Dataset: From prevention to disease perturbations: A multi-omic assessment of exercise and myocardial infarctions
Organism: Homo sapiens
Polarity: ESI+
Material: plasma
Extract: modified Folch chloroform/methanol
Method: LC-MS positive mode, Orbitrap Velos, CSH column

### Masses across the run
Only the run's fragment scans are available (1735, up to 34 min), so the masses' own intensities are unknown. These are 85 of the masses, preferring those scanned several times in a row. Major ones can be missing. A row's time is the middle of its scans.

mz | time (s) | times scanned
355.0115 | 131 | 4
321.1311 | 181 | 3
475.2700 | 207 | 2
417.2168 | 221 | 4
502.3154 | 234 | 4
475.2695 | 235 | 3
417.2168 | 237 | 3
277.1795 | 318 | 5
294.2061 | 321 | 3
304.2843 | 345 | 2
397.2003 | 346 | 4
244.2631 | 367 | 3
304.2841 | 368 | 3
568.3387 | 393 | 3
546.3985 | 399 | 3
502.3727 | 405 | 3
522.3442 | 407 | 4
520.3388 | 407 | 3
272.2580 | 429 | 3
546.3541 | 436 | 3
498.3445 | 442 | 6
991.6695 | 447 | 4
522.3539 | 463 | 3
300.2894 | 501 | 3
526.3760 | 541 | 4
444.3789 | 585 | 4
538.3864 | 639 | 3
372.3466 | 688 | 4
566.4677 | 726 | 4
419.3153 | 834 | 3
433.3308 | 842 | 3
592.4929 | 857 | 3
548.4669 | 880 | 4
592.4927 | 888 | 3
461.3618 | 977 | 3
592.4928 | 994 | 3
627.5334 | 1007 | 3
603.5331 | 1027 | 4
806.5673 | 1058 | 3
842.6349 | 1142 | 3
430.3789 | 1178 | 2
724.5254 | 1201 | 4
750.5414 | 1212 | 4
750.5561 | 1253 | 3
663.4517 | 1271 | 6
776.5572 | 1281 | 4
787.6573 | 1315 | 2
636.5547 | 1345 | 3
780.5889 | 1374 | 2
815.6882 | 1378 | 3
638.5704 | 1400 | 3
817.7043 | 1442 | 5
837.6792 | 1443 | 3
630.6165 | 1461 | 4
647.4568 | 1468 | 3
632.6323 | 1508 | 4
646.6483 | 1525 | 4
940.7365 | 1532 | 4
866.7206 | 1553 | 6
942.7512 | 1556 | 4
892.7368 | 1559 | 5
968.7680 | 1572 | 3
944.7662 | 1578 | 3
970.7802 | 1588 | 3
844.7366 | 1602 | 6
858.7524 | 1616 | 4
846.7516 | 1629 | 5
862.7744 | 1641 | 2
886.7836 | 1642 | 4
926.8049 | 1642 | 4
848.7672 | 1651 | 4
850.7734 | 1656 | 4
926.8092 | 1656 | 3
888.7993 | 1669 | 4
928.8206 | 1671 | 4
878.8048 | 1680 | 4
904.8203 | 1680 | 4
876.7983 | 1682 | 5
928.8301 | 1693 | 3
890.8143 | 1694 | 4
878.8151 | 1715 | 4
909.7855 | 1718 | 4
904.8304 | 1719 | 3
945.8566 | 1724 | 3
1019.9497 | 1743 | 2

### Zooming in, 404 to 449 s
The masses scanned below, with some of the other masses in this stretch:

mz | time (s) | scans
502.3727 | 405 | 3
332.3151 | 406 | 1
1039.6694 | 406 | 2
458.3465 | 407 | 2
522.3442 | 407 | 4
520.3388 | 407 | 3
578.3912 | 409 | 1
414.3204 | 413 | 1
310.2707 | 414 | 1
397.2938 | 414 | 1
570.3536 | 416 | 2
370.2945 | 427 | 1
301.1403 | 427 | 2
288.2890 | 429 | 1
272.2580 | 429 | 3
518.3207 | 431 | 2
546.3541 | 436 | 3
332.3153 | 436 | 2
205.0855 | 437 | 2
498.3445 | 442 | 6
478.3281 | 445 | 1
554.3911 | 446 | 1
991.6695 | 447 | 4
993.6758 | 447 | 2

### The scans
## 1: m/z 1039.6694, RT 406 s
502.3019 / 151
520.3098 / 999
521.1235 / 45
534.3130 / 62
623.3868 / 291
Best ion formula, uncertain: C52H101N2O14P2+. This scan alone may not settle the call. Much of the strong signal is not assigned to this ion.

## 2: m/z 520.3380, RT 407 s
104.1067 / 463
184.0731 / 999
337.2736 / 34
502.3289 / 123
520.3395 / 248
Fragments are those of a lysophosphatidylcholine. Mass fits LPC 18:2, C26H50NO7P, as [M+H]+.
Assigned peaks:
- 104.1067 C5H14NO+
- 184.0731 C5H15NO4P+
- 502.3289 C26H49NO6P+ (H2O lost)
- 520.3395 C26H51NO7P+ (precursor)

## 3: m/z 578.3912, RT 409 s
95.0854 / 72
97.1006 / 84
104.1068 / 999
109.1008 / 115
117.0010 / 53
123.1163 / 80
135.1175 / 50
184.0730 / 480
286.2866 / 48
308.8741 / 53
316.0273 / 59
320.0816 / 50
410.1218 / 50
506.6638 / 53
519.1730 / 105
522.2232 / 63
Low-mass fragments fit 123.1163 C9H15+, 109.1008 C8H13+, 104.1068 C5H14NO+, 97.1006 C7H13+, 95.0854 C7H11+. Formula: undetermined. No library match.

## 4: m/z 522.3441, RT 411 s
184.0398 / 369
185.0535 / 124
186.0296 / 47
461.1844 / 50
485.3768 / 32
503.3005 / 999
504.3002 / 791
Best ion formula, uncertain: C26H51NO7P+. The selected precursor is its M+2 isotope peak.

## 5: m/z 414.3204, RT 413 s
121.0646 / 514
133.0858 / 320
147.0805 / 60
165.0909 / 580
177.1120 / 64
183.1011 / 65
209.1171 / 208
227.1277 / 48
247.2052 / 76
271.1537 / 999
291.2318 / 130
Ion C23H44NO5+, likely [M+NH4]+ of C23H40O5; structure open.
Assigned peaks:
- 121.0646 C8H9O+
- 147.0805 C10H11O+
- 165.0909 C10H13O2+
- 183.1011 C10H15O3+
- 209.1171 C12H17O3+
- 227.1277 C12H19O4+ (C11H25NO lost)
- 271.1537 C14H23O5+ (C9H21N lost)

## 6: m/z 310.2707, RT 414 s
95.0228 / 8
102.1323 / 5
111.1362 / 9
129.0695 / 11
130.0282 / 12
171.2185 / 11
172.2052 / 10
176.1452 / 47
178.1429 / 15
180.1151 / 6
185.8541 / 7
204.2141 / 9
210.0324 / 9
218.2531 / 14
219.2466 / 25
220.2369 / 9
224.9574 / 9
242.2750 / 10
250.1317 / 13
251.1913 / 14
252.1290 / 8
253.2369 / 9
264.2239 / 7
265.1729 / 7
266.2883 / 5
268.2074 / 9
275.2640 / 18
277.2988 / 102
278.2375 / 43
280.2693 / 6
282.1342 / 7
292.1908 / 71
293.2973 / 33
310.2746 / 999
Low-mass fragments fit 172.2052 C11H26N+. Formula: undetermined. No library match.

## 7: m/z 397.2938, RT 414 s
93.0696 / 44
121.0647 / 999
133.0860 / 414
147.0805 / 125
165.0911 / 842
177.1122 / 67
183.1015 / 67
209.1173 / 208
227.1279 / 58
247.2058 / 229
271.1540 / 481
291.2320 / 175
Appears at about the same time as scan 5, and together they fit one molecule, C23H40O5, as [M+NH4]+ there and [M+H]+ here. Tentatively nonoxynol 4, CCCCCCCCCc1ccc(OCCOCCOCCOCCO)cc1 or a related isomer (C23H40O5, [M+H]+).
Ranked candidates for C23H40O5 [M+H]+:
- 0.08 nonoxynol 4, CCCCCCCCCc1ccc(OCCOCCOCCOCCO)cc1
- 0.06 CCCCCCC(C)(C)c1ccc(OCCOCCOCCOCCO)cc1
- 0.86 none of these
Assigned peaks:
- 93.0696 C7H9+
- 121.0647 C8H9O+
- 147.0805 C10H11O+
- 165.0911 C10H13O2+
- 183.1015 C10H15O3+
- 209.1173 C12H17O3+ (C11H24O2 lost)
- 227.1279 C12H19O4+ (C11H22O lost)
- 247.2058 C17H27O+ (C6H14O4 lost)
- 271.1540 C14H23O5+ (C9H18 lost)
- 291.2320 C19H31O2+ (C4H10O3 lost)

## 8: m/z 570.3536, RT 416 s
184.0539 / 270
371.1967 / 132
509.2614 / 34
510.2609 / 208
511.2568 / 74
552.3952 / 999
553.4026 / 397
Ion formula C30H53NO7P+; adduct and structure open. This scan alone may not settle the call. Much of the strong signal is not assigned to this ion.

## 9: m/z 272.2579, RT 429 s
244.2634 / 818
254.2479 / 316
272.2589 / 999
Ion C16H34NO2+, likely [M+H]+ of C16H33NO2; structure open.
Assigned peaks:
- 244.2634 C15H34NO+ (CO lost)
- 254.2479 C16H32NO+ (H2O lost)
- 272.2589 C16H34NO2+ (precursor)

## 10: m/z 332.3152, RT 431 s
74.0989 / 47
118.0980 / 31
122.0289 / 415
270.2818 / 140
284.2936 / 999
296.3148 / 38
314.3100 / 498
Best ion formula, uncertain: C19H42NO3+.

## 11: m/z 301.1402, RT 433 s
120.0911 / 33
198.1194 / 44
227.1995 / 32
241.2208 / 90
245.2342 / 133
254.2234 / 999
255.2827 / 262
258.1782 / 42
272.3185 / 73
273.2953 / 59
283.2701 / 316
Best ion formula, uncertain: C16H22NaO4+. This scan alone may not settle the call.

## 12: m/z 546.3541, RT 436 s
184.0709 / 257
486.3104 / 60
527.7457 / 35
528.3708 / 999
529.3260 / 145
Best ion formula, uncertain: C28H53NO7P+. This scan alone may not settle the call. Much of the strong signal is not assigned to this ion.

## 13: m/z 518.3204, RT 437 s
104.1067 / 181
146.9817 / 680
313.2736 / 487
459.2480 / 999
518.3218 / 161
Tentatively the lipid LPC 16:0 (C24H50NO7P, [M+Na]+).
Assigned peaks:
- 104.1067 C5H14NO+
- 146.9817 C2H5NaO4P+
- 313.2736 C19H37O3+
- 459.2480 C21H41NaO7P+ (C3H9N lost)
- 518.3218 C24H50NNaO7P+ (precursor)

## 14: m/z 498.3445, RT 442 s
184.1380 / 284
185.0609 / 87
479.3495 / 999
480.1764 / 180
Best ion formula, uncertain: C24H51NO7P+. The selected precursor is its M+2 isotope peak.

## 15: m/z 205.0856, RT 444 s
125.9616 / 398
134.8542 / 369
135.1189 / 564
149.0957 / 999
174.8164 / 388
Best ion formula, uncertain: C12H13O3+.

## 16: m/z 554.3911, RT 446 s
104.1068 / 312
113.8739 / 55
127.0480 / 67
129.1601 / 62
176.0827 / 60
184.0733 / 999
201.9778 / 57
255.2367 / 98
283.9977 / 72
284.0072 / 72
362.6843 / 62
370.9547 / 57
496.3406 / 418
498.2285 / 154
Best ion formula, uncertain: C26H57N3O7P+. This scan alone may not settle the call.
Assigned peaks:
- 104.1068 C5H14NO+
- 184.0733 C5H15NO4P+
- 496.3406 C24H51NO7P+ (C2H6N2 lost)

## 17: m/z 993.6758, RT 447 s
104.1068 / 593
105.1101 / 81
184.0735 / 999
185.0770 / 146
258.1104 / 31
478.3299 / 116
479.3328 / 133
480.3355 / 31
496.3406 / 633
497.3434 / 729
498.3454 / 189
Best ion formula, uncertain: C48H101N2O14P2+. The selected precursor is its M+2 isotope peak.

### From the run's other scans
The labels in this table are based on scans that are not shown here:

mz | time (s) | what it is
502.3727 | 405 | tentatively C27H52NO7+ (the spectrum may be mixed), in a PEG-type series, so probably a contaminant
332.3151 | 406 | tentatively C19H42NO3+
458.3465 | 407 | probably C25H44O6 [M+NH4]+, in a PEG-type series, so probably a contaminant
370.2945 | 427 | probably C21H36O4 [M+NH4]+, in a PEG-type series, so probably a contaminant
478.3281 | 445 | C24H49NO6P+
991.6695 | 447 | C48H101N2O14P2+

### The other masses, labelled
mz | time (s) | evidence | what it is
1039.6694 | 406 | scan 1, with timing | probably [2M+H]+ of the molecule that gives 520.3388 (LPC 18:2)
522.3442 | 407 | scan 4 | perhaps an isotope peak of C26H51NO7P+
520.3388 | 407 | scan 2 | LPC 18:2, C26H50NO7P [M+H]+
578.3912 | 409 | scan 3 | not assigned
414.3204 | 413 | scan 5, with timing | probably [M+NH4]+ of the molecule that gives 397.2938 (tentatively nonoxynol 4 or an isomer), usually a lab contaminant
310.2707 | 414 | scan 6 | not assigned
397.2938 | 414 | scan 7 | tentatively nonoxynol 4 or an isomer, C23H40O5 [M+H]+, usually a lab contaminant
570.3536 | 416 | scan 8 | probably C30H53NO7P+ (the spectrum may be mixed)
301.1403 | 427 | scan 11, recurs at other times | tentatively C16H22NaO4+ (perhaps background, or a peak's tail)
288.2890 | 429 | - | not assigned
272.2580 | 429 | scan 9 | probably C16H33NO2 [M+H]+
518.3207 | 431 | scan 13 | tentatively LPC 16:0, C24H50NO7P [M+Na]+
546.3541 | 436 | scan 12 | tentatively C28H53NO7P+ (the spectrum may be mixed)
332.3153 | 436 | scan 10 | tentatively C19H42NO3+
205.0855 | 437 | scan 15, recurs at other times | tentatively C12H13O3+ (perhaps background, or a peak's tail)
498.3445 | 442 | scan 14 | perhaps an isotope peak of C24H51NO7P+
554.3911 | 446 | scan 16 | tentatively C26H57N3O7P+
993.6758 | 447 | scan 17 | perhaps an isotope peak of C48H101N2O14P2+

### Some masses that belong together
- At 407 s, 2 masses probably come from one molecule, LPC 18:2 (C26H50NO7P): 520.3388 [M+H]+ and 1039.6694 [2M+H]+.
- At 414 s, 2 masses probably come from one molecule, tentatively nonoxynol 4 or an isomer (C23H40O5), usually a lab contaminant: 397.2938 [M+H]+ and 414.3204 [M+NH4]+.